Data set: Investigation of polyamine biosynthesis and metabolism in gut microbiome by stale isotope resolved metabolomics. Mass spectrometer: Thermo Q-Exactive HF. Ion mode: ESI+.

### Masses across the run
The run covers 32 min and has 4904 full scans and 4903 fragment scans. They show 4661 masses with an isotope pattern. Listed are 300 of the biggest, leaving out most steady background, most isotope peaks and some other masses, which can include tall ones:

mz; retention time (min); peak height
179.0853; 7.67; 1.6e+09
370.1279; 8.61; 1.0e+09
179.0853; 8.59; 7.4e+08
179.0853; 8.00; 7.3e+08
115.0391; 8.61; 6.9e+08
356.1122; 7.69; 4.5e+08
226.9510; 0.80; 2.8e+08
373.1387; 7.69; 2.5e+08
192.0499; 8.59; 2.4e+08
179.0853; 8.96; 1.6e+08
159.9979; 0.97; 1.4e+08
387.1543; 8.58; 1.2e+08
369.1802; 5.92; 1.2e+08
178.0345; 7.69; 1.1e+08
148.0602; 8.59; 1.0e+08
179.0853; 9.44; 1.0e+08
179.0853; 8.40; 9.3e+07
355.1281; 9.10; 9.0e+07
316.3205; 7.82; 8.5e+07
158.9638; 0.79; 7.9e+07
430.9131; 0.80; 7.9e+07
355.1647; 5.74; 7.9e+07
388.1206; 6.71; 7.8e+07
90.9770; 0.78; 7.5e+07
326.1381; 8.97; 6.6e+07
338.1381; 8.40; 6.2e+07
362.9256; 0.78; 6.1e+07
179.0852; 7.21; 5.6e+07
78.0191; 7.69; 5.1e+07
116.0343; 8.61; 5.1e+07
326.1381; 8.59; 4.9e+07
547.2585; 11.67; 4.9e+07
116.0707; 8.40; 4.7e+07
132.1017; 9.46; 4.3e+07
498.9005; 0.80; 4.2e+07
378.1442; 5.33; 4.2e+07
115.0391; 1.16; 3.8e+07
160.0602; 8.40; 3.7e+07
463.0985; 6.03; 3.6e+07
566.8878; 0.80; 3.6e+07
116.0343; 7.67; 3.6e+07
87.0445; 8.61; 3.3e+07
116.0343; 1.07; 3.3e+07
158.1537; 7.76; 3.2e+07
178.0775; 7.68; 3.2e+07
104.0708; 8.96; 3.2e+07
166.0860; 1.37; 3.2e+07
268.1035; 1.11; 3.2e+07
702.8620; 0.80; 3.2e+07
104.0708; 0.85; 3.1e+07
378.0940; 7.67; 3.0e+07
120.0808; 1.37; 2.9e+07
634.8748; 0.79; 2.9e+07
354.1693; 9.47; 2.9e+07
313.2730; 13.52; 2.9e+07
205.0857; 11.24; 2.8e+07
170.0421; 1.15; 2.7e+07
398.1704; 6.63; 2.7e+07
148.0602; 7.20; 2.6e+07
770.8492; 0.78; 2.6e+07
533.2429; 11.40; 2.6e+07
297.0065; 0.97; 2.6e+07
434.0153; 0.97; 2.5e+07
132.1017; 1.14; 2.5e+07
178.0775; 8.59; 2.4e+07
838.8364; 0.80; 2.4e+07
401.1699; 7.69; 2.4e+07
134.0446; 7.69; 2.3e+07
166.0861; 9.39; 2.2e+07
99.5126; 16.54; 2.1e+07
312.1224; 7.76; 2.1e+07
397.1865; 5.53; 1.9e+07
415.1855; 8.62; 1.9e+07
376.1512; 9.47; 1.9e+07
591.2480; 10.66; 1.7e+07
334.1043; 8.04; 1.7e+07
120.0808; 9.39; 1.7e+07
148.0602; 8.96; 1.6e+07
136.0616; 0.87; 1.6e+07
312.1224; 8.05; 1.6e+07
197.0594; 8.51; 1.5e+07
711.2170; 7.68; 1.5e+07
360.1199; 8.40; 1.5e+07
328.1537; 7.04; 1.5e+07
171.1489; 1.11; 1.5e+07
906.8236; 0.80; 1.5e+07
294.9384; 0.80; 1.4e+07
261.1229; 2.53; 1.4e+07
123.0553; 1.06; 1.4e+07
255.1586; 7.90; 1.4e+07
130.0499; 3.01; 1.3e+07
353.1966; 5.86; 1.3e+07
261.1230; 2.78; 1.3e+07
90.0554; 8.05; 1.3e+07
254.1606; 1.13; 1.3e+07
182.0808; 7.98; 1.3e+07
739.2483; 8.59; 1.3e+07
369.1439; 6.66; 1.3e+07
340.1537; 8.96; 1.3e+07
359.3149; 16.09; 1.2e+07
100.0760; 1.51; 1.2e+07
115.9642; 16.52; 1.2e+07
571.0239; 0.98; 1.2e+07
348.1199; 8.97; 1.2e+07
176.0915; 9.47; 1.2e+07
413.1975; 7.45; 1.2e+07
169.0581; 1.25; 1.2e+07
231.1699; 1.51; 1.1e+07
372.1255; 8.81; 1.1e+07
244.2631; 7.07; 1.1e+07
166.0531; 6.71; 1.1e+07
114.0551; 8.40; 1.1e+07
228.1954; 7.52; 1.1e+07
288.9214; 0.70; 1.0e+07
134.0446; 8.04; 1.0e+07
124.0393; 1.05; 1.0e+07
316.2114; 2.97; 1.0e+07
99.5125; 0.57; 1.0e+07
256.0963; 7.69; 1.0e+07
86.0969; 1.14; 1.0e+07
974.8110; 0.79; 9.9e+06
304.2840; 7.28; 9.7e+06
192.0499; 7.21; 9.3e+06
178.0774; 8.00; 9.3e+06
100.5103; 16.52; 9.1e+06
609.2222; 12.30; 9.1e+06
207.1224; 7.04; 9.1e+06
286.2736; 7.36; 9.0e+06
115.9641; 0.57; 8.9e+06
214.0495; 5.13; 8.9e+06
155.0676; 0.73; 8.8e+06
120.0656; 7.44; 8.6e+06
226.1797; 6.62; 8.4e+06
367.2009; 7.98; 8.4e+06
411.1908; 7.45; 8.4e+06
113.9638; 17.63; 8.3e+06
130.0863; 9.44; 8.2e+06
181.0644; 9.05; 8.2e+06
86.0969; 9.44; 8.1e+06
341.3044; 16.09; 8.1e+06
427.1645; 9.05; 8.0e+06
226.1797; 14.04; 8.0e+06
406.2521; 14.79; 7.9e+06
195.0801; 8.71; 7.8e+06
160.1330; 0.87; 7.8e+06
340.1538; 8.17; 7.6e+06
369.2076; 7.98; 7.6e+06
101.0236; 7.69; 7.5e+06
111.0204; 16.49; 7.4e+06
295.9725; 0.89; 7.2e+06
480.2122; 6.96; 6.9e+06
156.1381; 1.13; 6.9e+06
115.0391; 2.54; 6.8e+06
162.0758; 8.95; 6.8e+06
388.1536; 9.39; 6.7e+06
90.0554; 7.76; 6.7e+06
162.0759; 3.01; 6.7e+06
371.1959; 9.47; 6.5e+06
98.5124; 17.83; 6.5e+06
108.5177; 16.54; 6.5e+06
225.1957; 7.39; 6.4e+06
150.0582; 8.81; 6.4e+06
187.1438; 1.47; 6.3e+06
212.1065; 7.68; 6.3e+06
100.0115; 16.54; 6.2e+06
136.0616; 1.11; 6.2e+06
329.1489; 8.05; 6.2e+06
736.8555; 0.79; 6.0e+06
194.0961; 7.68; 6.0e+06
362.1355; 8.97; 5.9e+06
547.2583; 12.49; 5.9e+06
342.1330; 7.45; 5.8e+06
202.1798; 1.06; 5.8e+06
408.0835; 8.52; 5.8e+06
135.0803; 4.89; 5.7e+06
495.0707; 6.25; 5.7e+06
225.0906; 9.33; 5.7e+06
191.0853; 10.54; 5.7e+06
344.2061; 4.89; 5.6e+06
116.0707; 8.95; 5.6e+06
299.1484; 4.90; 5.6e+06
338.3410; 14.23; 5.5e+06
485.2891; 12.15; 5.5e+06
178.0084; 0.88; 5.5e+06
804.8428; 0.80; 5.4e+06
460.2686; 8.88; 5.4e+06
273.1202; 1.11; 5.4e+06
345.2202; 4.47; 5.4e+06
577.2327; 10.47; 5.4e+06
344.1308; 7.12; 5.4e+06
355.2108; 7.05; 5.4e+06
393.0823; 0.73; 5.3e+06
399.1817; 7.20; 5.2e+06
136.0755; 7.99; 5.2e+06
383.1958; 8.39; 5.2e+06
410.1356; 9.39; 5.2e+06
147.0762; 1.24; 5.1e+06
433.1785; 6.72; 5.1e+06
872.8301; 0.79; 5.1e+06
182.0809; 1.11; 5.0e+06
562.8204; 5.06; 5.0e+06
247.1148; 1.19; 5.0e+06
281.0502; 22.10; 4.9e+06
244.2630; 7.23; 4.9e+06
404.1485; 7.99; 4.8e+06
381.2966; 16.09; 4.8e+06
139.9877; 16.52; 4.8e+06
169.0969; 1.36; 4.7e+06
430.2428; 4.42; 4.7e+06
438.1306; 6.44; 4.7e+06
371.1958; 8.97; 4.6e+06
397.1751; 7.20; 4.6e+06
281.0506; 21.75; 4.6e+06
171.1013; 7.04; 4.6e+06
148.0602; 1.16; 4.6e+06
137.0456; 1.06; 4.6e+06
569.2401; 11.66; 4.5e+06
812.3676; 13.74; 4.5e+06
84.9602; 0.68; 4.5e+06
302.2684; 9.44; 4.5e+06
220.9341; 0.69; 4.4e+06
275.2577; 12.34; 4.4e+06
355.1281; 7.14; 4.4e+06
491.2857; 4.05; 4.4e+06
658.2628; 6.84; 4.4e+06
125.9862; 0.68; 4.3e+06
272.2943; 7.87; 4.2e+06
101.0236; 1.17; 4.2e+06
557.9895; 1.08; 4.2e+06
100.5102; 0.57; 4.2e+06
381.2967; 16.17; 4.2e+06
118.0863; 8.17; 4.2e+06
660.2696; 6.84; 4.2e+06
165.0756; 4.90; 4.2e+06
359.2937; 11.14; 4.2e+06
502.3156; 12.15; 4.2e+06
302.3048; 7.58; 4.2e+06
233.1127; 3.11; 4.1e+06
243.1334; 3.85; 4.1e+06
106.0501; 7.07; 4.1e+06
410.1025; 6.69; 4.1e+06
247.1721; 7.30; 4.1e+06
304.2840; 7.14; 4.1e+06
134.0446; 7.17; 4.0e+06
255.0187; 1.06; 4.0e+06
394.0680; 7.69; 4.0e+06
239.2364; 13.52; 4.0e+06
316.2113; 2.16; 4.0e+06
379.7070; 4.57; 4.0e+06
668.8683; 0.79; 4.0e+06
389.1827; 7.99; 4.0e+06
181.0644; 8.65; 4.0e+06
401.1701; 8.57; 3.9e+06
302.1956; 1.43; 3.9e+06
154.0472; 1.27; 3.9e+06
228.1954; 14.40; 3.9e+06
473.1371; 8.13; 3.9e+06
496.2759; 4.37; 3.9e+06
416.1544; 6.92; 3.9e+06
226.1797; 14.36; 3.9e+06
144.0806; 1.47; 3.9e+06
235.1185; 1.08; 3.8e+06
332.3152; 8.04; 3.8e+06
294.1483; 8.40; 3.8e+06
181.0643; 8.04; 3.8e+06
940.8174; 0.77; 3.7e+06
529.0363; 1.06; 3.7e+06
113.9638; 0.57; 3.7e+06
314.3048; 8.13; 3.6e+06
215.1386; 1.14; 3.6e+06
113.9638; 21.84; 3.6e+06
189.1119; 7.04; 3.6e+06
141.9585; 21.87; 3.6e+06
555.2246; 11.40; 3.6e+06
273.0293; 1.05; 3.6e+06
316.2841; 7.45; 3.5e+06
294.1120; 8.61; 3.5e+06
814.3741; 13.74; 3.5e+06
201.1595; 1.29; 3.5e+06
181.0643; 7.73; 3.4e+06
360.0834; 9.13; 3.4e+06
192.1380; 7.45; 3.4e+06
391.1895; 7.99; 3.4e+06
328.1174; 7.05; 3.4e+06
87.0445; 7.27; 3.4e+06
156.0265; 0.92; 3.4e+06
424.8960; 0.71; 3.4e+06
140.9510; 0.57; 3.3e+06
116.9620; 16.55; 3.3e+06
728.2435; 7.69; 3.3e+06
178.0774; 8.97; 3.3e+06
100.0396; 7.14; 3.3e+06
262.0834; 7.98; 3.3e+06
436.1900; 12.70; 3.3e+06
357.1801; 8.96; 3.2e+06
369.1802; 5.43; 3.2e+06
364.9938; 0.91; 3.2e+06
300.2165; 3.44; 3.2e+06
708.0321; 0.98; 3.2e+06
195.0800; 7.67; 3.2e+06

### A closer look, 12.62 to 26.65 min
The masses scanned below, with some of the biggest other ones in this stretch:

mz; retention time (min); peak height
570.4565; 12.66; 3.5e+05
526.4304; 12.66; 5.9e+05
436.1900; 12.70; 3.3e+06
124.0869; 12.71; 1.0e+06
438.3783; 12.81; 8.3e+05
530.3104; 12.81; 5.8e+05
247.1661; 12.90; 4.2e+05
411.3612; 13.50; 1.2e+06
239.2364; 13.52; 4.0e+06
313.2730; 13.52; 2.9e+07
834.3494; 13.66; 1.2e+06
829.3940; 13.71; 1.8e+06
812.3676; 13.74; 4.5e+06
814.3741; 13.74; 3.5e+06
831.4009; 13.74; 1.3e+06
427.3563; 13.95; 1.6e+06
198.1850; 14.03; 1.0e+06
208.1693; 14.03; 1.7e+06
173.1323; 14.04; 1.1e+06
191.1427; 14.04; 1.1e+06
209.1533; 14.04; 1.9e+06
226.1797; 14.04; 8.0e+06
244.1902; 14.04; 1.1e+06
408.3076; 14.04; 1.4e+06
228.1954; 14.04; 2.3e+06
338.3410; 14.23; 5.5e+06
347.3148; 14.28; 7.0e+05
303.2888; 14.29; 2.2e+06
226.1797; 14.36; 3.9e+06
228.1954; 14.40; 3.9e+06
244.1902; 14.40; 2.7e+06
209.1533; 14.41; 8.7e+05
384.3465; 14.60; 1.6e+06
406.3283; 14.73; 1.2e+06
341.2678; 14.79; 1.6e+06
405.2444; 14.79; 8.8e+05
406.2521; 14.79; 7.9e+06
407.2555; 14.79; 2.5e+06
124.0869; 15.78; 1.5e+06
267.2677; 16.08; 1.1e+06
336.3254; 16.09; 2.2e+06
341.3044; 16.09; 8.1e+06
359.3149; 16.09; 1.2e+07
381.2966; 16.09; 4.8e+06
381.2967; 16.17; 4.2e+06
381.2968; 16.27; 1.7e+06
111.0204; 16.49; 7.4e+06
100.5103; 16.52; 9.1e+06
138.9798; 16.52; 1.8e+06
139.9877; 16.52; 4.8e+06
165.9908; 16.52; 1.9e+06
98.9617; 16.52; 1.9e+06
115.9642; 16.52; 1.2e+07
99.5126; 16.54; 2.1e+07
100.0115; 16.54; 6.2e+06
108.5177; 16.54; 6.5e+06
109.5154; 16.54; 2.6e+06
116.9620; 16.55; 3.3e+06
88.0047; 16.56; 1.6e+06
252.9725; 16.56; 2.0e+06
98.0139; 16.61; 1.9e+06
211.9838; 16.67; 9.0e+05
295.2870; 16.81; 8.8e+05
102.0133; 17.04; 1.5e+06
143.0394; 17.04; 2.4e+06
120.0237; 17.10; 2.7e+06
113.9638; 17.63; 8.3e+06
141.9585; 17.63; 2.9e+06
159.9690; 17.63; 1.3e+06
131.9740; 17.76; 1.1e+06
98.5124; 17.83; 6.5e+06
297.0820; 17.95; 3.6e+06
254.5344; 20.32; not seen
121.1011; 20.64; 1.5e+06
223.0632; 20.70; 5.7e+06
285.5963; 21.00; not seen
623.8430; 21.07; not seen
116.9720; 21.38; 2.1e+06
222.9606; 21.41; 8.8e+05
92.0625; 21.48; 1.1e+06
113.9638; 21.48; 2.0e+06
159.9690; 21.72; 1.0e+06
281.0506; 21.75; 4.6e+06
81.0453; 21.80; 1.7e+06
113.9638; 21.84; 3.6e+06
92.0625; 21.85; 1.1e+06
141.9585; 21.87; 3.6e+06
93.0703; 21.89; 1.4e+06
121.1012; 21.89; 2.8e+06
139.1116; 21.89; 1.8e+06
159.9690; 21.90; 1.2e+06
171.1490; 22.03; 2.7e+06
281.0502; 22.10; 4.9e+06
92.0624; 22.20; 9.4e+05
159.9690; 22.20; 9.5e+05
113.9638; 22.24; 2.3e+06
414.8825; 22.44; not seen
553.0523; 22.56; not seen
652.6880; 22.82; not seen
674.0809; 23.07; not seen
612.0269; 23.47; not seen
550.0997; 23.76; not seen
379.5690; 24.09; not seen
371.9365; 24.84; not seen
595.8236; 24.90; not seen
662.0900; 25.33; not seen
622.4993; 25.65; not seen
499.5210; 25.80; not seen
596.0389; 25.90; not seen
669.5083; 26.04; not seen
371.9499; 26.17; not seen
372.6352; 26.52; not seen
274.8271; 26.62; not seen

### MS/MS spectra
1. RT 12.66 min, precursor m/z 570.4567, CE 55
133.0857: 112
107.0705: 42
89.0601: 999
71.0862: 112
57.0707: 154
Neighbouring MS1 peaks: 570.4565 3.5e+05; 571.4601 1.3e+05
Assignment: Tentatively CCCCCCCCCCCCCOCCOCCOCCOCCOCCOCCOCCOCCO or a related isomer (C29H60O9, [M+NH4]+). Confidence 0.52.
Annotated peaks: 57.0707: C4H9+; 71.0862: C5H11+; 89.0601: C4H9O2+; 107.0705: C4H11O3+; 133.0857: C6H13O3+

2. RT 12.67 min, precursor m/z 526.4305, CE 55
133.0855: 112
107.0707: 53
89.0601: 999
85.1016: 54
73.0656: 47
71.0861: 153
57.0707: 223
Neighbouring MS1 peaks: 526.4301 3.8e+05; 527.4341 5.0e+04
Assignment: Tentatively CCCCCCCCCCCCCOCCOCCOCCOCCOCCOCCOCCO or a related isomer (C27H56O8, [M+NH4]+). Confidence 0.67.
Annotated peaks: 57.0707: C4H9+; 71.0861: C5H11+; 73.0656: C4H9O+; 85.1016: C6H13+; 107.0707: C4H11O3+

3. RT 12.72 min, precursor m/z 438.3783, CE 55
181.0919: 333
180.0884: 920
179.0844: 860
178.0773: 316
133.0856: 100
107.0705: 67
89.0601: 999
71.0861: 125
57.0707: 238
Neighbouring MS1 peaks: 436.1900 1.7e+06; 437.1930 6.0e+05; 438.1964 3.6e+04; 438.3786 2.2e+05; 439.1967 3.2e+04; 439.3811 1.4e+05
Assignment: Fragments with one fitting formula: 107.0705 C4H11O3+, 89.0601 C4H9O2+, 71.0861 C5H11+. Commonly read as 89.0601 (polyethylene glycol unit), though other structures fit.

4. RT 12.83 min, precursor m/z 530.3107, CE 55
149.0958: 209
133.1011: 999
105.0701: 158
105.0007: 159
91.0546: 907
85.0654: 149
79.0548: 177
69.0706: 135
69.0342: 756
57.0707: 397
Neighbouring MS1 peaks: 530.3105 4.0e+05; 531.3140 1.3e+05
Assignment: Fragments with one fitting formula: 133.1011 C10H13+, 105.0701 C8H9+, 91.0546 C7H7+, 85.0654 C5H9O+, 79.0548 C6H7+. Commonly read as 91.0546 (benzyl or tropylium), though other structures fit.

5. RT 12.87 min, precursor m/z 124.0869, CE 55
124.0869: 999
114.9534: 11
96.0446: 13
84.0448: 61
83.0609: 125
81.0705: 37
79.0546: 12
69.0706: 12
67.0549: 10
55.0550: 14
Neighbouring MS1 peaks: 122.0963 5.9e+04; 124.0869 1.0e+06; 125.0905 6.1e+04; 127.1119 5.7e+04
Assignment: Best ion formula, uncertain: C6H10N3+. Confidence 0.84.
Annotated peaks: 55.0550: C4H7+ loss of C2H3N3; 67.0549: C5H7+ loss of CH3N3; 69.0706: C5H9+ loss of CHN3; 83.0609: C4H7N2+ loss of C2H3N; 124.0869: precursor

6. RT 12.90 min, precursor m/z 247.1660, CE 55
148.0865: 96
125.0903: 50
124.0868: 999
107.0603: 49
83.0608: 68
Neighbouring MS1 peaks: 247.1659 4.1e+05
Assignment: Best ion formula, uncertain: C12H19N6+. Confidence 0.74.
Annotated peaks: 83.0608: C4H7N2+ loss of C8H12N4; 107.0603: C6H7N2+ loss of C6H12N4; 124.0868: C6H10N3+ loss of C6H9N3; 148.0865: C8H10N3+ loss of C4H9N3

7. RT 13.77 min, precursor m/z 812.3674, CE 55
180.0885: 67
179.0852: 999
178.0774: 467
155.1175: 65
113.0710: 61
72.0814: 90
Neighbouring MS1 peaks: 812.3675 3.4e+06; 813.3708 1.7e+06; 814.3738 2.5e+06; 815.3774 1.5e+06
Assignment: Fragments with one fitting formula: 113.0710 C5H9N2O+, 72.0814 C4H10N+.

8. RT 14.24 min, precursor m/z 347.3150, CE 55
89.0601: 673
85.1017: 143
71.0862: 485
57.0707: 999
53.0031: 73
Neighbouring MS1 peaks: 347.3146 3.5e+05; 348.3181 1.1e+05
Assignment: Tentatively 2-[2-(2-tetradecoxyethoxy)ethoxy]ethanol, CCCCCCCCCCCCCCOCCOCCOCCO or a related isomer (C20H42O4, [M+H]+). Confidence 0.68. Class: Organooxygen compounds.
Annotated peaks: 53.0031: C3HO+; 57.0707: C4H9+; 71.0862: C5H11+; 85.1017: C6H13+

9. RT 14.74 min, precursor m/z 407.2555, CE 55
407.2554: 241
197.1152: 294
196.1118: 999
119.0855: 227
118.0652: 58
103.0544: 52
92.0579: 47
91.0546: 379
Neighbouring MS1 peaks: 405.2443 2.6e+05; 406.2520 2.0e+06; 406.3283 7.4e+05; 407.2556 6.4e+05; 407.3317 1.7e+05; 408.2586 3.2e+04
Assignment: [M+H]+ of C30H31N, probably diAMS, CC(C)(c1ccccc1)c1ccc(Nc2ccc(C(C)(C)c3ccccc3)cc2)cc1. The selected precursor is its M+1 isotope peak. Confidence 0.78.

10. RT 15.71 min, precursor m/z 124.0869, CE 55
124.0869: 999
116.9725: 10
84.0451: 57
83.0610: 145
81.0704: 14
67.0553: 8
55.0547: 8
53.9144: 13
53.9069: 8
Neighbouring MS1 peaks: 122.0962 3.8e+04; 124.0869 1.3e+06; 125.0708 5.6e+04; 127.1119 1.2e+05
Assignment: Best ion formula, uncertain: C6H10N3+. Confidence 0.71.
Annotated peaks: 55.0547: C4H7+ loss of C2H3N3; 67.0553: C5H7+ loss of CH3N3; 83.0610: C4H7N2+ loss of C2H3N; 124.0869: precursor

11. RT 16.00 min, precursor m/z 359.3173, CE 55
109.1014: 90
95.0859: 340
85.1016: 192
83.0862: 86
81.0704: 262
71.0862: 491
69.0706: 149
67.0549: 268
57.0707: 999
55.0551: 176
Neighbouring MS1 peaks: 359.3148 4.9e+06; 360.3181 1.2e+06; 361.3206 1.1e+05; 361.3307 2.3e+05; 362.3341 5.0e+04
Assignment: Fragments with one fitting formula: 109.1014 C8H13+, 95.0859 C7H11+, 85.1016 C6H13+, 81.0704 C6H9+.

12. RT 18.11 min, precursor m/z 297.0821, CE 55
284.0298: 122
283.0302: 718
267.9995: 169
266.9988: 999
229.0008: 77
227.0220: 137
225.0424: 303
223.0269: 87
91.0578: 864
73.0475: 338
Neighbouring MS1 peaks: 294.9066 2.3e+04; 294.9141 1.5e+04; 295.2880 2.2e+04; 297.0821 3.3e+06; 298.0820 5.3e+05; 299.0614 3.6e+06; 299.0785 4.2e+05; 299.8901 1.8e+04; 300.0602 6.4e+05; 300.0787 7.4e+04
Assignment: Reads as siloxane background ion. Confidence 0.95.

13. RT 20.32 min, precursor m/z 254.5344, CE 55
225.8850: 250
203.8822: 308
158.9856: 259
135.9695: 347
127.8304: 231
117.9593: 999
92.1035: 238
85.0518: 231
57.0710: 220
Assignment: Reads as inorganic or metal-containing ion. Confidence 0.65.

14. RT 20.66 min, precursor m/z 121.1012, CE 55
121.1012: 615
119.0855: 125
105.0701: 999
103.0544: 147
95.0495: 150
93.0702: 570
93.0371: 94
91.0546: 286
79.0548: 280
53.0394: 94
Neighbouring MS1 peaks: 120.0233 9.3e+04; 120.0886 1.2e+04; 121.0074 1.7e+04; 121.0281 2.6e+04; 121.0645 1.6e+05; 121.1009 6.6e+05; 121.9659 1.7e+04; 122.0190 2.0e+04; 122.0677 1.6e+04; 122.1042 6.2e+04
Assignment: Ion formula C9H13+; adduct and structure open. Confidence 1.00.
Annotated peaks: 53.0394: C4H5+ loss of C5H8; 79.0548: C6H7+ loss of C3H6; 91.0546: C7H7+ loss of C2H6; 93.0702: C7H9+ loss of C2H4; 105.0701: C8H9+ loss of CH4; 121.1012: precursor

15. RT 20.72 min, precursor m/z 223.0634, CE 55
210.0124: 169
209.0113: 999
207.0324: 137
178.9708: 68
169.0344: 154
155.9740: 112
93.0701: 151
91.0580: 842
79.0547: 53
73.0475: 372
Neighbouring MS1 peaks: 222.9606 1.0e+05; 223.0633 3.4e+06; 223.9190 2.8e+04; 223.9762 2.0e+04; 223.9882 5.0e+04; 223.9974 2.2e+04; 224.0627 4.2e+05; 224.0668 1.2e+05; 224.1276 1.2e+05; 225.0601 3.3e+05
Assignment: Fragments with one fitting formula: 93.0701 C7H9+, 79.0547 C6H7+.

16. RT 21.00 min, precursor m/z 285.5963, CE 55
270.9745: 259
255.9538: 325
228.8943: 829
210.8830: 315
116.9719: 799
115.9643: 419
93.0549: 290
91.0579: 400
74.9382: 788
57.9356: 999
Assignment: Reads as inorganic or metal-containing ion. Confidence 0.65.

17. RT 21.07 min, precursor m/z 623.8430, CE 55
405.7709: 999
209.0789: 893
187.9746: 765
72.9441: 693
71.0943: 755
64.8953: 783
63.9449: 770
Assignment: Reads as inorganic or metal-containing ion. Confidence 0.65.

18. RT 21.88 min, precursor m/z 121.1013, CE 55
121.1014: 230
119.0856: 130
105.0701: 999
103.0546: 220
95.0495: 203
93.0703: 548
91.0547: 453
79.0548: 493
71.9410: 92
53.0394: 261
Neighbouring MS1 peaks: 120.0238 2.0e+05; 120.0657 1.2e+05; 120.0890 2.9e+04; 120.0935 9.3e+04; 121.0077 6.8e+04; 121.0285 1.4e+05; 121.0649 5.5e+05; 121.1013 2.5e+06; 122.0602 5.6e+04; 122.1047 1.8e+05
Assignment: Ion formula C9H13+; adduct and structure open. Confidence 1.00.
Annotated peaks: 53.0394: C4H5+ loss of C5H8; 79.0548: C6H7+ loss of C3H6; 91.0547: C7H7+ loss of C2H6; 93.0703: C7H9+ loss of C2H4; 105.0701: C8H9+ loss of CH4; 121.1014: precursor

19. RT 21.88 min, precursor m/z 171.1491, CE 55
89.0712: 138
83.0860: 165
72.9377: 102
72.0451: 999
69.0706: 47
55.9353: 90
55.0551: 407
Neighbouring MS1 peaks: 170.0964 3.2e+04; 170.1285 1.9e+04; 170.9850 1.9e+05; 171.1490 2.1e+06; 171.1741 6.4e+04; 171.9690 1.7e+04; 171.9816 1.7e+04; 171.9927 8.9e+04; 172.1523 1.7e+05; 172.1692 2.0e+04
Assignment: Ion C9H19N2O+, likely [M+H]+ of C9H18N2O; structure open. Confidence 0.96.
Annotated peaks: 55.0551: C4H7+ loss of C5H12N2O; 69.0706: C5H9+ loss of C4H10N2O; 72.0451: C3H6NO+ loss of C6H13N; 83.0860: C6H11+ loss of C3H8N2O; 89.0712: C3H9N2O+ loss of C6H10
Possible structures for C9H18N2O [M+H]+ (probability): 20% 3-Cyclohexyl-1,1-dimethylurea, CN(C)C(=O)NC1CCCCC1; 80% not listed

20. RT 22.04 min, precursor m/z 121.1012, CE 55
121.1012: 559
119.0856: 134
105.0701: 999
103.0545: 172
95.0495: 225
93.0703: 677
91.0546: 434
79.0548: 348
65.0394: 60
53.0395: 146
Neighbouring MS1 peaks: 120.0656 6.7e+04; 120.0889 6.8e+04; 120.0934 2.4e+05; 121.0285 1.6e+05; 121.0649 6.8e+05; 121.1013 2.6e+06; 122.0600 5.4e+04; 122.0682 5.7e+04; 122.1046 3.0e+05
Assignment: Ion formula C9H13+; adduct and structure open. Confidence 1.00.
Annotated peaks: 53.0395: C4H5+ loss of C5H8; 65.0394: C5H5+ loss of C4H8; 79.0548: C6H7+ loss of C3H6; 91.0546: C7H7+ loss of C2H6; 93.0703: C7H9+ loss of C2H4; 105.0701: C8H9+ loss of CH4; 121.1012: precursor

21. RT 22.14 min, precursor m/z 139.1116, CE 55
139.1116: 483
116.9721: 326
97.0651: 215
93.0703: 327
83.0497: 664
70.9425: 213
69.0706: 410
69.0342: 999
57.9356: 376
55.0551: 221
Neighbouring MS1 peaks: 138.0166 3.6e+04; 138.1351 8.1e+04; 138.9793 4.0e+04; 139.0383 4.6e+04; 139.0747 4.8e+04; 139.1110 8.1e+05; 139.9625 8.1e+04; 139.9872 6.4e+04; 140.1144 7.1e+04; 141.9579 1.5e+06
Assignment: Ion C9H15O+, likely [M+H]+ of C9H14O; structure open. Confidence 0.92.
Annotated peaks: 55.0551: C4H7+ loss of C5H8O; 69.0342: C4H5O+ loss of C5H10; 69.0706: C5H9+ loss of C4H6O; 83.0497: C5H7O+ loss of C4H8; 93.0703: C7H9+ loss of C2H6O; 97.0651: C6H9O+ loss of C3H6; 139.1116: precursor

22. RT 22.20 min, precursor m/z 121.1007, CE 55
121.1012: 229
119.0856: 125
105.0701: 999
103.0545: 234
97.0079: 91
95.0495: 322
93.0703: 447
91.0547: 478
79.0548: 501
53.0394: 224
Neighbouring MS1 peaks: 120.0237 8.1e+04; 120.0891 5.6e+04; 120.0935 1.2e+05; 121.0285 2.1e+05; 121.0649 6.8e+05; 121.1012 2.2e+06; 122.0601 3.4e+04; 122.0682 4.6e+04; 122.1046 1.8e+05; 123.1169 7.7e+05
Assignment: Ion formula C9H13+; adduct and structure open. Confidence 1.00.
Annotated peaks: 53.0394: C4H5+ loss of C5H8; 79.0548: C6H7+ loss of C3H6; 91.0547: C7H7+ loss of C2H6; 93.0703: C7H9+ loss of C2H4; 105.0701: C8H9+ loss of CH4; 121.1012: precursor

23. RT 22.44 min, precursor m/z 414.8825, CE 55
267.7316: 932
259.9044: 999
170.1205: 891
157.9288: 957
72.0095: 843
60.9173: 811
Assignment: Reads as inorganic or metal-containing ion. Confidence 0.65.

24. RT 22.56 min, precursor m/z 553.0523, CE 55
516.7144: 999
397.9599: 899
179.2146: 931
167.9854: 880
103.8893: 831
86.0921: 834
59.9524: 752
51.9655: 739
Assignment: Reads as inorganic or metal-containing ion. Confidence 0.65.

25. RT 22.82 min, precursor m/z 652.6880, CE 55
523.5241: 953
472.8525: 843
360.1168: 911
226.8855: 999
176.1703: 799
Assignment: Reads as inorganic or metal-containing ion. Confidence 0.65.

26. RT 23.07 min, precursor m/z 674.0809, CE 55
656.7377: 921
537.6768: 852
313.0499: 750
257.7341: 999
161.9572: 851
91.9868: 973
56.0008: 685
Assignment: Reads as inorganic or metal-containing ion. Confidence 0.65.

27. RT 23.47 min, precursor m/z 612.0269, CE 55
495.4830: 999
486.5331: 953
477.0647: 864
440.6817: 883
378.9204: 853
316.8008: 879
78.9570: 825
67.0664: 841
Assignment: Reads as inorganic or metal-containing ion. Confidence 0.65.

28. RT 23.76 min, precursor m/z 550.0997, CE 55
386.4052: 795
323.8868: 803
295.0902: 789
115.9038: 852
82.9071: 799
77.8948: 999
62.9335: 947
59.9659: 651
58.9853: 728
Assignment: Reads as inorganic or metal-containing ion. Confidence 0.65.

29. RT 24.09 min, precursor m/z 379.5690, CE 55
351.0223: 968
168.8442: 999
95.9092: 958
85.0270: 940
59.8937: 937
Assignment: Reads as inorganic or metal-containing ion. Confidence 0.65.

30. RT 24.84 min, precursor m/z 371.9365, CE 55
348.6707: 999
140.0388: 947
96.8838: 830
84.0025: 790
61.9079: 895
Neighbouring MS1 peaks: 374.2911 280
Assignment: Reads as inorganic or metal-containing ion. Confidence 0.65.

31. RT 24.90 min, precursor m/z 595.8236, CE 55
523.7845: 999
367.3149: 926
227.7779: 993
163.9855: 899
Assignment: Reads as inorganic or metal-containing ion. Confidence 0.65.

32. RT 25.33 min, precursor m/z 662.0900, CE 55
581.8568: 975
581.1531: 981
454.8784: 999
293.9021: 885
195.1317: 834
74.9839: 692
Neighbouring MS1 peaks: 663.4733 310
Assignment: Reads as inorganic or metal-containing ion. Confidence 0.65.

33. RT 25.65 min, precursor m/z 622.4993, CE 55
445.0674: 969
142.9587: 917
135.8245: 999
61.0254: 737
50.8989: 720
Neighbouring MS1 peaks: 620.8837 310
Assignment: Reads as inorganic or metal-containing ion. Confidence 0.65.

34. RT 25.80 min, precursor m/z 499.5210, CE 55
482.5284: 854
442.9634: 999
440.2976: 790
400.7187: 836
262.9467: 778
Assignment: Reads as inorganic or metal-containing ion. Confidence 0.65.

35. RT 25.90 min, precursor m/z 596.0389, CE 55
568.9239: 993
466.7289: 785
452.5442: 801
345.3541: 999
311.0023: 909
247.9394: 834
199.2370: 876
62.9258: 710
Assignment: Reads as inorganic or metal-containing ion. Confidence 0.65.

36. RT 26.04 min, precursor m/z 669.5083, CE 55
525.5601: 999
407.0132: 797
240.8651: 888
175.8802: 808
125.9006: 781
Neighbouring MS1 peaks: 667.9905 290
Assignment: Reads as inorganic or metal-containing ion. Confidence 0.65.

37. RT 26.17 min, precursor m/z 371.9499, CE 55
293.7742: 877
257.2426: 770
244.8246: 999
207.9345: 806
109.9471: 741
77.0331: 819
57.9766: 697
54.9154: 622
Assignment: Reads as inorganic or metal-containing ion. Confidence 0.65.

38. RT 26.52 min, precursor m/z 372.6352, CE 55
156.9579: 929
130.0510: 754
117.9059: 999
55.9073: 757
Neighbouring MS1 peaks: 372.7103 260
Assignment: Reads as inorganic or metal-containing ion. Confidence 0.65.

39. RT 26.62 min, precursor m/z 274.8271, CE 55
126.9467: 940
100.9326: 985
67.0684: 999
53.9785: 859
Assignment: Reads as inorganic or metal-containing ion. Confidence 0.65.

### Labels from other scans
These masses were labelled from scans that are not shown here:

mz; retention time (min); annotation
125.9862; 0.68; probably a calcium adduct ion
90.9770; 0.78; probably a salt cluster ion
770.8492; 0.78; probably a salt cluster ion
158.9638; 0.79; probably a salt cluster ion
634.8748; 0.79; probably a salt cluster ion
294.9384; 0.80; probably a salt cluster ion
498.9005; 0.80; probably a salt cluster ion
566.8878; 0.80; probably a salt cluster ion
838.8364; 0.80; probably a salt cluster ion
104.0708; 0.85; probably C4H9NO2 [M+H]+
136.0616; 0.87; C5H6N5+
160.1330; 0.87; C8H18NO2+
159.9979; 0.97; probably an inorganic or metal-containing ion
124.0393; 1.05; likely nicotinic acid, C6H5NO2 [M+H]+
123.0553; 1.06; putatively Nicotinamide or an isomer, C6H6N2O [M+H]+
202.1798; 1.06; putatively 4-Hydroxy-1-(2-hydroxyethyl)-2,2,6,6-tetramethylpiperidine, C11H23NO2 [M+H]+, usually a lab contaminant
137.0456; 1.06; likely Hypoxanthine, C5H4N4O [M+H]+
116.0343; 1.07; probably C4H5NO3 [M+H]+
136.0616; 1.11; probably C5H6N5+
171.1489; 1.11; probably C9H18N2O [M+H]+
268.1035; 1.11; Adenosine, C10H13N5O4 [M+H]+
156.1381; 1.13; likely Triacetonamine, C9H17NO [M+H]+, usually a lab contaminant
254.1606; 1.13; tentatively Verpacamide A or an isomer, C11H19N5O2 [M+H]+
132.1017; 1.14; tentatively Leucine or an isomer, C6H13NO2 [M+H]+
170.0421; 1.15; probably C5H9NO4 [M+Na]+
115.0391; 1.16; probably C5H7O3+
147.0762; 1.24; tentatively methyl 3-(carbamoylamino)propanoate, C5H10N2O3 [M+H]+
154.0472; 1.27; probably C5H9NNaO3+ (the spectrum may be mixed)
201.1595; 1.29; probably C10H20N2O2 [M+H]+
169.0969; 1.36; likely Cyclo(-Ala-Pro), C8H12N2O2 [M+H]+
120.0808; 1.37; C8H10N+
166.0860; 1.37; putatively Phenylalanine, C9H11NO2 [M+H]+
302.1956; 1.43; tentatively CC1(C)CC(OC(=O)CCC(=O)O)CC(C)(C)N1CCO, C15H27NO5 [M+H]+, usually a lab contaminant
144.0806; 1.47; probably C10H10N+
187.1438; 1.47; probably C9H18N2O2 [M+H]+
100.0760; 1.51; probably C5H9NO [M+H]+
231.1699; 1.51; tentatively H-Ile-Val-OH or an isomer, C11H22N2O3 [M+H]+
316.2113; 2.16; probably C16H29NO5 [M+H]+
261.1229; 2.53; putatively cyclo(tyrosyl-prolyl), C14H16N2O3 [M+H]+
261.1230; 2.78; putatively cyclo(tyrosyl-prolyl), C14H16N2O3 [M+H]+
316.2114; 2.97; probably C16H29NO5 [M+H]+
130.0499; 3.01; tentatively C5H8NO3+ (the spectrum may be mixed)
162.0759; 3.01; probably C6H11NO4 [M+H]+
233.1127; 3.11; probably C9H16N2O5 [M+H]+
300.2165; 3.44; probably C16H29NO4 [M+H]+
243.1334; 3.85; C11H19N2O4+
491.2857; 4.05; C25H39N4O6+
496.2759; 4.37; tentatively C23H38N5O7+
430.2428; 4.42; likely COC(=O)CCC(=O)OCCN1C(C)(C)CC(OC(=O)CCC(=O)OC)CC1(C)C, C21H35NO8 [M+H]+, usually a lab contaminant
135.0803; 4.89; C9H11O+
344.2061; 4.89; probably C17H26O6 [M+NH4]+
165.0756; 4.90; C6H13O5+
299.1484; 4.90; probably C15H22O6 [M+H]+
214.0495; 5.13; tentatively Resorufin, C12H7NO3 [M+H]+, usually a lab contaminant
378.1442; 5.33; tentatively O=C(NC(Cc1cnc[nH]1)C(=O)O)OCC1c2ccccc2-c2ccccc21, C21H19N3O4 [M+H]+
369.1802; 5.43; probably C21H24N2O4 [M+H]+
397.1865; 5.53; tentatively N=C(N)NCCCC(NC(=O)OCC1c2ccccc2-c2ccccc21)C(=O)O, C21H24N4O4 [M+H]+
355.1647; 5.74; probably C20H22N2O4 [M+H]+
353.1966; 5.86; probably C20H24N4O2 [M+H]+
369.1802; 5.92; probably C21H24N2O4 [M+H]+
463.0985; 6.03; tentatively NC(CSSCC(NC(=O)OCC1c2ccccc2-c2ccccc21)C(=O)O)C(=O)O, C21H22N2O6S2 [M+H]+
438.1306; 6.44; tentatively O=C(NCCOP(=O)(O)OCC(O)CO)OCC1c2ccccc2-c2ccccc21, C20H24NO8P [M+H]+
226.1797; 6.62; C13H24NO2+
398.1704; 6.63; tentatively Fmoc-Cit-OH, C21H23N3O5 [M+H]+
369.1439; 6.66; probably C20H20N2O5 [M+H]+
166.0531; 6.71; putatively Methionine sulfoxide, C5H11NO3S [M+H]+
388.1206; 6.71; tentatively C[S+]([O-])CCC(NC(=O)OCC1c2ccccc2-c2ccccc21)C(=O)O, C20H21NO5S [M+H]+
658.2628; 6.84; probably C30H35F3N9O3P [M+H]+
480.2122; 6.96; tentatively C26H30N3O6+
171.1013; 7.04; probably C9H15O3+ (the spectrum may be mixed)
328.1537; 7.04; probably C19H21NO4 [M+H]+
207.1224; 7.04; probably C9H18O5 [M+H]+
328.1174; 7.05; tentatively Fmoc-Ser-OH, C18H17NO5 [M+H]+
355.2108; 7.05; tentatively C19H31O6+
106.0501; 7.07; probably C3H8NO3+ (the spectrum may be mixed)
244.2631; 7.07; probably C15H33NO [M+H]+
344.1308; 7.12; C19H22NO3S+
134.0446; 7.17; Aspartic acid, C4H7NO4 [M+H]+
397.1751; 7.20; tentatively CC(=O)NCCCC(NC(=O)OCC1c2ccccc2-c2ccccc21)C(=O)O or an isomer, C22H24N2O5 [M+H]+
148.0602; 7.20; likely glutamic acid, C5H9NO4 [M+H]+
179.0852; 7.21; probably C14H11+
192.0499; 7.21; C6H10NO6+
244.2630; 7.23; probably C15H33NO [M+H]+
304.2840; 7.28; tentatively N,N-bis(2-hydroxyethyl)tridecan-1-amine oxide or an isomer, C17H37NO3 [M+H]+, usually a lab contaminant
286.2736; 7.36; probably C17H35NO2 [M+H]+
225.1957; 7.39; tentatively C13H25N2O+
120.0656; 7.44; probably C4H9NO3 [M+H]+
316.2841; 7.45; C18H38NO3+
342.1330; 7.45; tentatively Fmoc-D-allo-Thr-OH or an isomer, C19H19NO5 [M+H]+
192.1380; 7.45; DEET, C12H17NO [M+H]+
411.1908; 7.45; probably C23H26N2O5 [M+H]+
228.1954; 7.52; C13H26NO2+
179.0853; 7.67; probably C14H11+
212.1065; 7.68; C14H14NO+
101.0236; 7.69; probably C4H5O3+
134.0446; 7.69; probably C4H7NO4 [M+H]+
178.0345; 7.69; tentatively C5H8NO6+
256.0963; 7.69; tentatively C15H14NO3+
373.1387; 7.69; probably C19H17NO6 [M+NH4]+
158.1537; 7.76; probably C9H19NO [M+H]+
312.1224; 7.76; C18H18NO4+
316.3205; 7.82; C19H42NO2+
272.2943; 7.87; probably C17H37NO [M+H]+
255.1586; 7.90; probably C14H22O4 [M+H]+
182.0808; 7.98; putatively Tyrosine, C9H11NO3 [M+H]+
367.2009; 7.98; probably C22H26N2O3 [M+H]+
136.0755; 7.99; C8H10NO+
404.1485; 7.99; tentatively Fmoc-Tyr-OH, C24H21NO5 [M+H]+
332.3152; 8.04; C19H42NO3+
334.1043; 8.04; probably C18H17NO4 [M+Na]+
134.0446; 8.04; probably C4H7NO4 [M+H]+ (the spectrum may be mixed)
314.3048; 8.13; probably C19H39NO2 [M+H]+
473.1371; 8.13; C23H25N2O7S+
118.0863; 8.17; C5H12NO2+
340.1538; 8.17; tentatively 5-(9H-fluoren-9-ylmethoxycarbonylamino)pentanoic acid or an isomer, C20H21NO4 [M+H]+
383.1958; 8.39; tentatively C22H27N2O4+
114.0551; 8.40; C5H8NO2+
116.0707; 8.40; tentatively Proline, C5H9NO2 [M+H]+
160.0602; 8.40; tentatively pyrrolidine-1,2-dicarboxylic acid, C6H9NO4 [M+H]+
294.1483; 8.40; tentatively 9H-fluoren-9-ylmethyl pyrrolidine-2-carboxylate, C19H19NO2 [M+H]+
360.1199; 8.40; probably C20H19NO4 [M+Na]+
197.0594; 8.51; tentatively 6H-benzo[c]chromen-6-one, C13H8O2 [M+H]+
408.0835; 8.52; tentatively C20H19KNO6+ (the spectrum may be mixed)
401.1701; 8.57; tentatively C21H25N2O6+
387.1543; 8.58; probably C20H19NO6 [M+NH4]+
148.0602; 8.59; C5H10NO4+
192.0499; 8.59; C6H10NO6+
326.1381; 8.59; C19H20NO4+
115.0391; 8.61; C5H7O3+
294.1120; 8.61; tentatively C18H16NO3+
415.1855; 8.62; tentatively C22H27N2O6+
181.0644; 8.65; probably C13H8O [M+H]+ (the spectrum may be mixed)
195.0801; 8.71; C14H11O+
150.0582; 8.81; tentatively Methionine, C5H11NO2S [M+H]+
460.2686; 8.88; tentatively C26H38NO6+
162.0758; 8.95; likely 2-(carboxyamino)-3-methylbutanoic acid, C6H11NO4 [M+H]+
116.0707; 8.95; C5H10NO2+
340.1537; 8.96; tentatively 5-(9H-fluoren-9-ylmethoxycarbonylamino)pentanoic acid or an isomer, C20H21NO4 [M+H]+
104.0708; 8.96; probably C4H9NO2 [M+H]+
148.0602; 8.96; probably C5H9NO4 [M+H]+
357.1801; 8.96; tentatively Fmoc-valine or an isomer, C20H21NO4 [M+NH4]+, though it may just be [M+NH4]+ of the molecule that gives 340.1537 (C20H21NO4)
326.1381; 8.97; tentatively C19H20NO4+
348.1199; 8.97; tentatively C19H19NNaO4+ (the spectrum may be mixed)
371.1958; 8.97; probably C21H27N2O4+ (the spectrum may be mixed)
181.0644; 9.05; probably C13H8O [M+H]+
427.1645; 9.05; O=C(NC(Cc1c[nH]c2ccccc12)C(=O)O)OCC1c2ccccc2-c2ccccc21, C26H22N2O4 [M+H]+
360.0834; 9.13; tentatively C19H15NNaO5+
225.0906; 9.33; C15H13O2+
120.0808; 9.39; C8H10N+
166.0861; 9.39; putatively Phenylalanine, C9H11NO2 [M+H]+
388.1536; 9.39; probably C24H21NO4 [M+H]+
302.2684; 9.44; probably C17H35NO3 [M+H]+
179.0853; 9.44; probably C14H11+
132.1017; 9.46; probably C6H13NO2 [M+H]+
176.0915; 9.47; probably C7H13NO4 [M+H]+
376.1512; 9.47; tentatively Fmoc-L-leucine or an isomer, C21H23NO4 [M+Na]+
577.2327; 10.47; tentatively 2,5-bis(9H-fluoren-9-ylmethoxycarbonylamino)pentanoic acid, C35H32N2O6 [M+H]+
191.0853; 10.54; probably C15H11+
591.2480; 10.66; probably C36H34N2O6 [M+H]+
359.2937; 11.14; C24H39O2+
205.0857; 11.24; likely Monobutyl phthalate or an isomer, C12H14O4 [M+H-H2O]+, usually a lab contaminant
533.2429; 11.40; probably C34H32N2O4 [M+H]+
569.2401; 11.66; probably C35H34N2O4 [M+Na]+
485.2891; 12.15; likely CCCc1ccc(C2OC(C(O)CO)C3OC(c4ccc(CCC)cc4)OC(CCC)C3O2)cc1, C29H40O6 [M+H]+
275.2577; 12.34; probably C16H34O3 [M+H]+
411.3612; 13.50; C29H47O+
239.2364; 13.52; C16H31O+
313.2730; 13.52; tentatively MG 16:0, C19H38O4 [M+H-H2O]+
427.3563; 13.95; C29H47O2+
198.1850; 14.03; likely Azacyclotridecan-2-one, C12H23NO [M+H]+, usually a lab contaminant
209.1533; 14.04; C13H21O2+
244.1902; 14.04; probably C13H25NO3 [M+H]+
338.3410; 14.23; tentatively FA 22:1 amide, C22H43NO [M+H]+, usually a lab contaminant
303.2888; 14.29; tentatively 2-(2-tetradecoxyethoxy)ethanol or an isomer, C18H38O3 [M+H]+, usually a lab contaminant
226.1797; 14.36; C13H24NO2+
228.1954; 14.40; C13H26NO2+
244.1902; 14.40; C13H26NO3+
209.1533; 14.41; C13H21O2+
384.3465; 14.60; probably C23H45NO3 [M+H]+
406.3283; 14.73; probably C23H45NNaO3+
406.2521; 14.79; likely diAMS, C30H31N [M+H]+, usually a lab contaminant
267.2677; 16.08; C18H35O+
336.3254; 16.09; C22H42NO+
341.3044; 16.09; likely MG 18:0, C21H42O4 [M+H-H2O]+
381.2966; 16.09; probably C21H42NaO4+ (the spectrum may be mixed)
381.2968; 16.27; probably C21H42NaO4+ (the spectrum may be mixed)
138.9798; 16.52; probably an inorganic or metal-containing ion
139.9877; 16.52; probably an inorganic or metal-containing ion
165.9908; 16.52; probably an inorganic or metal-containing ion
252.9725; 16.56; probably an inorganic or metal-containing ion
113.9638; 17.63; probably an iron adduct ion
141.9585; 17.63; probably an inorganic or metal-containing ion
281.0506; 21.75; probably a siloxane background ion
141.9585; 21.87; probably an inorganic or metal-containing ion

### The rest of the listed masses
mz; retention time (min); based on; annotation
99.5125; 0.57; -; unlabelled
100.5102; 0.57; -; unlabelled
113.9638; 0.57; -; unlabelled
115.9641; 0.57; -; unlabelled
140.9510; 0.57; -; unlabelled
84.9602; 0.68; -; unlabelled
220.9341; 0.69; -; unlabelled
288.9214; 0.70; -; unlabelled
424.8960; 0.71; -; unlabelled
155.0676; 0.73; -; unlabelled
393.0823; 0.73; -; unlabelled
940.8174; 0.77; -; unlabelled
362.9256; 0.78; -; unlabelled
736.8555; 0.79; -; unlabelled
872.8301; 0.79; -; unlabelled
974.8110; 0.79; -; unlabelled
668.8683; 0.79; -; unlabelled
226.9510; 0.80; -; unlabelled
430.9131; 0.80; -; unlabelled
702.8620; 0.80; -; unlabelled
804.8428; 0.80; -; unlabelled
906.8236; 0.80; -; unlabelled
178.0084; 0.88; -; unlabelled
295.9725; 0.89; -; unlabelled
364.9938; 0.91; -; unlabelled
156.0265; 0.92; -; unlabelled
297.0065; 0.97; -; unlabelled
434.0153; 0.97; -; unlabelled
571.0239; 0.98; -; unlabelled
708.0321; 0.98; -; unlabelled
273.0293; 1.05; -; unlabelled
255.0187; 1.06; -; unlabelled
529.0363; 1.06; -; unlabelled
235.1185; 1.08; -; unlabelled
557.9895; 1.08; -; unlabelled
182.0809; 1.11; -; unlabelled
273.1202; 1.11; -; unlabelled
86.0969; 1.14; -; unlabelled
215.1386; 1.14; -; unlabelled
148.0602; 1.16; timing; probably [M+H]+ of the molecule that gives 170.0421 (C5H9NO4)
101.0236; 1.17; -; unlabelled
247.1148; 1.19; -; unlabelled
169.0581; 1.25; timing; probably [M+Na]+ of the molecule that gives 147.0762 (tentatively methyl 3-(carbamoylamino)propanoate)
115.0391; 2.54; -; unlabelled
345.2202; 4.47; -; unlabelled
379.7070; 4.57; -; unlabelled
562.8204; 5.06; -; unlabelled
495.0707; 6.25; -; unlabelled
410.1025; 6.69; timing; probably [M+Na]+ of the molecule that gives 388.1206 (C20H21NO5S)
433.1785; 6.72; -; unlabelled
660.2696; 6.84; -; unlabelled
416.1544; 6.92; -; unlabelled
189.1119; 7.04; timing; probably [M+H-H2O]+ of the molecule that gives 207.1224 (C9H18O5)
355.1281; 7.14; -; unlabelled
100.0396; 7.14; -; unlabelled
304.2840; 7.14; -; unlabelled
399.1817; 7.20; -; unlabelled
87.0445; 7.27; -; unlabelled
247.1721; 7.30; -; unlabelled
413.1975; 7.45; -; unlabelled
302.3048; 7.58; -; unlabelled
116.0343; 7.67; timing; probably [M+H-H2O]+ of the molecule that gives 134.0446 (C4H7NO4)
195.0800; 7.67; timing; probably [M+H-NH3]+ of the molecule that gives 212.1065 (C14H13NO)
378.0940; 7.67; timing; probably [M+Na]+ of the molecule that gives 373.1387 (C19H17NO6)
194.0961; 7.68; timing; probably [M+H-H2O]+ of the molecule that gives 212.1065 (C14H13NO)
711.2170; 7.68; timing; probably [2M+H]+ of the molecule that gives 373.1387 (C19H17NO6)
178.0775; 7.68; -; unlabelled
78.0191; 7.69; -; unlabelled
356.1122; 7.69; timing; probably [M+H]+ of the molecule that gives 373.1387 (C19H17NO6)
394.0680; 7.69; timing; probably [M+K]+ of the molecule that gives 373.1387 (C19H17NO6)
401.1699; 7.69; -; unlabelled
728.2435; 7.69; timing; probably [2M+NH4]+ of the molecule that gives 373.1387 (C19H17NO6)
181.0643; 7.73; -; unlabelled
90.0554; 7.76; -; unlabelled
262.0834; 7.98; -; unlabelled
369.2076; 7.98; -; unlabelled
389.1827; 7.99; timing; probably [M+Na]+ of the molecule that gives 367.2009 (C22H26N2O3)
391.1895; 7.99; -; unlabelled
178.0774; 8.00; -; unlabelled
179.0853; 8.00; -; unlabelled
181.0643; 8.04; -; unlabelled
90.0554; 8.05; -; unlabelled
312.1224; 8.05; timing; probably [M+H]+ of the molecule that gives 334.1043 (C18H17NO4)
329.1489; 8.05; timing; probably [M+NH4]+ of the molecule that gives 334.1043 (C18H17NO4)
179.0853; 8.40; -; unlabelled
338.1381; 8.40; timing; probably [M+H]+ of the molecule that gives 360.1199 (C20H19NO4)
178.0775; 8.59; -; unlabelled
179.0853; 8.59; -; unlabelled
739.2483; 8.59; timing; probably [2M+H]+ of the molecule that gives 387.1543 (C20H19NO6)
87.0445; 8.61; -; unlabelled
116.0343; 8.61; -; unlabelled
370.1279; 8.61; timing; probably [M+H]+ of the molecule that gives 387.1543 (C20H19NO6)
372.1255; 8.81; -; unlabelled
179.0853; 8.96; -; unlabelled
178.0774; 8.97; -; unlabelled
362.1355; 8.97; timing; probably [M+Na]+ of the molecule that gives 340.1537 (C20H21NO4)
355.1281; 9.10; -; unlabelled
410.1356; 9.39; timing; probably [M+Na]+ of the molecule that gives 388.1536 (C24H21NO4)
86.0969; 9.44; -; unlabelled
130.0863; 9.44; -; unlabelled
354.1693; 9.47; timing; probably [M+H]+ of the molecule that gives 376.1512 (tentatively Fmoc-L-leucine or an isomer)
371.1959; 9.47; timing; probably [M+NH4]+ of the molecule that gives 376.1512 (tentatively Fmoc-L-leucine or an isomer)
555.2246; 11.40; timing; probably [M+Na]+ of the molecule that gives 533.2429 (C34H32N2O4)
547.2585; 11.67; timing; probably [M+H]+ of the molecule that gives 569.2401 (C35H34N2O4)
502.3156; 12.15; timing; probably [M+NH4]+ of the molecule that gives 485.2891 (C29H40O6)
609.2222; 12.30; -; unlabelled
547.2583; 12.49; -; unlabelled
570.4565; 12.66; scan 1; tentatively CCCCCCCCCCCCCOCCOCCOCCOCCOCCOCCOCCOCCO or an isomer, C29H60O9 [M+NH4]+, usually a lab contaminant
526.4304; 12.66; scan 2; tentatively CCCCCCCCCCCCCOCCOCCOCCOCCOCCOCCOCCO or an isomer, C27H56O8 [M+NH4]+, usually a lab contaminant
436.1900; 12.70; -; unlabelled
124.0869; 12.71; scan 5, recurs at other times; tentatively C6H10N3+ (perhaps background, or a peak's tail)
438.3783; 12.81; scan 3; unlabelled
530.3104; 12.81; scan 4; unlabelled
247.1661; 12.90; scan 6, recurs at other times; tentatively C12H19N6+ (perhaps background, or a peak's tail)
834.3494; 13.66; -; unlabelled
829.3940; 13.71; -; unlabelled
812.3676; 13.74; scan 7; unlabelled
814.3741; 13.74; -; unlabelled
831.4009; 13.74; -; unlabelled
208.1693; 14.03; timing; probably [M+H-2H2O]+ of the molecule that gives 244.1902 (C13H25NO3)
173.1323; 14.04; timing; probably [M+H-2H2O]+ of the molecule that gives 209.1533 (C13H20O2)
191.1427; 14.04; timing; probably [M+H-H2O]+ of the molecule that gives 209.1533 (C13H20O2)
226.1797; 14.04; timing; probably [M+H-H2O]+ of the molecule that gives 244.1902 (C13H25NO3)
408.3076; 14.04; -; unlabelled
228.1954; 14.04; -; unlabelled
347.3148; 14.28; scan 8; tentatively 2-[2-(2-tetradecoxyethoxy)ethoxy]ethanol or an isomer, C20H42O4 [M+H]+, usually a lab contaminant
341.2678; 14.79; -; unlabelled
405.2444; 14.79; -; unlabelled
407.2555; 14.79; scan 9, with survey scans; probably an isotope peak of 406.2521
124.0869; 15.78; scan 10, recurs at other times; tentatively C6H10N3+ (perhaps background, or a peak's tail)
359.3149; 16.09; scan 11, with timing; probably [M+H]+ of the molecule that gives 341.3044 (likely MG 18:0)
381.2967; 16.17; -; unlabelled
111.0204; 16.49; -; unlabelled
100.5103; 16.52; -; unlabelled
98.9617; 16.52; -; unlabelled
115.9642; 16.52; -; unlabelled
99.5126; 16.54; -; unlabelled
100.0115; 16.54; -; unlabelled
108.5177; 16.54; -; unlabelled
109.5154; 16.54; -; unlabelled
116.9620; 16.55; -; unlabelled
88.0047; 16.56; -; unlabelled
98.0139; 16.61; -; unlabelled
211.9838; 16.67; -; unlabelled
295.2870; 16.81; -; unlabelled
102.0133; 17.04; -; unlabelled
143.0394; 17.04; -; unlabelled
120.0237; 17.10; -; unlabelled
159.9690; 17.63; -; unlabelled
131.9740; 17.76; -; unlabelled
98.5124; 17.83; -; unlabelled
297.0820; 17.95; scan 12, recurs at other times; probably a siloxane background ion (perhaps background, or a peak's tail)
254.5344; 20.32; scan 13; probably an inorganic or metal-containing ion (not in the survey scan, so doubtful)
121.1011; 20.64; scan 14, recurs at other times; C9H13+ (perhaps background, or a peak's tail)
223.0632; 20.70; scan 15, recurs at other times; unlabelled (perhaps background, or a peak's tail)
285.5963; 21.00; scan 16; probably an inorganic or metal-containing ion (not in the survey scan, so doubtful)
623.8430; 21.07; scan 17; probably an inorganic or metal-containing ion (not in the survey scan, so doubtful)
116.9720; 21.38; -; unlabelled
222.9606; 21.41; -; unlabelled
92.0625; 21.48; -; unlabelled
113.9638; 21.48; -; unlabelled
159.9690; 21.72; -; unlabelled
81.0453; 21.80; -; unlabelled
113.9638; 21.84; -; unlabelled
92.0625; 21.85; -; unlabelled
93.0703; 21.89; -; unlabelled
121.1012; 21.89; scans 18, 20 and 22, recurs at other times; C9H13+ (perhaps background, or a peak's tail)
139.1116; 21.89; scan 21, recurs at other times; probably C9H14O [M+H]+ (perhaps background, or a peak's tail)
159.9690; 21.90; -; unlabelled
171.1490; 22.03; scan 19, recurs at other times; probably C9H18N2O [M+H]+ (perhaps background, or a peak's tail)
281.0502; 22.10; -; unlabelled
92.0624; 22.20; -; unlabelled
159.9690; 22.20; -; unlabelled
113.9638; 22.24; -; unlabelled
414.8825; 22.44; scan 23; probably an inorganic or metal-containing ion (not in the survey scan, so doubtful)
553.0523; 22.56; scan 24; probably an inorganic or metal-containing ion (not in the survey scan, so doubtful)
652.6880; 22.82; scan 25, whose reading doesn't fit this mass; unlabelled
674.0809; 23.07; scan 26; probably an inorganic or metal-containing ion (not in the survey scan, so doubtful)
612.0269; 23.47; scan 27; probably an inorganic or metal-containing ion (not in the survey scan, so doubtful)
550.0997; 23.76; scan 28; probably an inorganic or metal-containing ion (not in the survey scan, so doubtful)
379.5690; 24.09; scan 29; probably an inorganic or metal-containing ion (not in the survey scan, so doubtful)
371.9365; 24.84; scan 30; probably an inorganic or metal-containing ion (not in the survey scan, so doubtful)
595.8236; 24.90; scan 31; probably an inorganic or metal-containing ion (not in the survey scan, so doubtful)
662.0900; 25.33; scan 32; probably an inorganic or metal-containing ion (not in the survey scan, so doubtful)
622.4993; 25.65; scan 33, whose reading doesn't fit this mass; unlabelled
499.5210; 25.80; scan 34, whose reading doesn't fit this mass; unlabelled
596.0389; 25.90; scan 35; probably an inorganic or metal-containing ion (not in the survey scan, so doubtful)
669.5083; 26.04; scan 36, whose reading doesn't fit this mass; unlabelled
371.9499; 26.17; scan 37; probably an inorganic or metal-containing ion (not in the survey scan, so doubtful)
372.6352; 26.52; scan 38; probably an inorganic or metal-containing ion (not in the survey scan, so doubtful)
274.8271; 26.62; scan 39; probably an inorganic or metal-containing ion (not in the survey scan, so doubtful)

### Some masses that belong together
- At 1.15 min, 2 masses probably come from one molecule, C5H9NO4: 170.0421 [M+Na]+ and 148.0602 [M+H]+.
- At 1.24 min, 2 masses probably come from one molecule, tentatively methyl 3-(carbamoylamino)propanoate (C5H10N2O3): 147.0762 [M+H]+ and 169.0581 [M+Na]+.
- At 6.71 min, 2 masses probably come from one molecule, tentatively C[S+]([O-])CCC(NC(=O)OCC1c2ccccc2-c2ccccc21)C(=O)O (C20H21NO5S): 388.1206 [M+H]+ and 410.1025 [M+Na]+.
- At 7.04 min, 2 masses probably come from one molecule, C9H18O5: 207.1224 [M+H]+ and 189.1119 [M+H-H2O]+.
- At 7.68 min, 3 masses probably come from one molecule, C14H13NO: 212.1065 [M+H]+, 194.0961 [M+H-H2O]+ and 195.0800 [M+H-NH3]+.
- At 7.69 min, 6 masses probably come from one molecule, C19H17NO6: 373.1387 [M+NH4]+, 356.1122 [M+H]+, 378.0940 [M+Na]+, 394.0680 [M+K]+, 711.2170 [2M+H]+ and 728.2435 [2M+NH4]+.
- At 7.69 min, 2 masses probably come from one molecule, C4H7NO4: 134.0446 [M+H]+ and 116.0343 [M+H-H2O]+.
- At 7.98 min, 2 masses probably come from one molecule, C22H26N2O3: 367.2009 [M+H]+ and 389.1827 [M+Na]+.
- At 8.04 min, 3 masses probably come from one molecule, C18H17NO4: 334.1043 [M+Na]+, 312.1224 [M+H]+ and 329.1489 [M+NH4]+.
- At 8.40 min, 2 masses probably come from one molecule, C20H19NO4: 360.1199 [M+Na]+ and 338.1381 [M+H]+.
- At 8.58 min, 3 masses probably come from one molecule, C20H19NO6: 387.1543 [M+NH4]+, 370.1279 [M+H]+ and 739.2483 [2M+H]+.
- At 8.96 min, 2 masses probably come from one molecule, tentatively 5-(9H-fluoren-9-ylmethoxycarbonylamino)pentanoic acid or an isomer (C20H21NO4): 340.1537 [M+H]+ and 362.1355 [M+Na]+.
- At 9.39 min, 2 masses probably come from one molecule, C24H21NO4: 388.1536 [M+H]+ and 410.1356 [M+Na]+.
- At 9.47 min, 3 masses probably come from one molecule, tentatively Fmoc-L-leucine or an isomer (C21H23NO4): 376.1512 [M+Na]+, 354.1693 [M+H]+ and 371.1959 [M+NH4]+.
- At 11.40 min, 2 masses probably come from one molecule, C34H32N2O4: 533.2429 [M+H]+ and 555.2246 [M+Na]+.
- At 11.66 min, 2 masses probably come from one molecule, C35H34N2O4: 569.2401 [M+Na]+ and 547.2585 [M+H]+.
- At 12.15 min, 2 masses probably come from one molecule, likely CCCc1ccc(C2OC(C(O)CO)C3OC(c4ccc(CCC)cc4)OC(CCC)C3O2)cc1 (C29H40O6): 485.2891 [M+H]+ and 502.3156 [M+NH4]+.
- At 14.04 min, 3 masses probably come from one molecule, C13H25NO3: 244.1902 [M+H]+, 226.1797 [M+H-H2O]+ and 208.1693 [M+H-2H2O]+.
- At 14.04 min, 3 masses probably come from one molecule, C13H20O2: 209.1533 [M+H]+, 191.1427 [M+H-H2O]+ and 173.1323 [M+H-2H2O]+.
- At 16.09 min, 2 masses probably come from one molecule, likely MG 18:0 (C21H42O4): 341.3044 [M+H-H2O]+ and 359.3149 [M+H]+.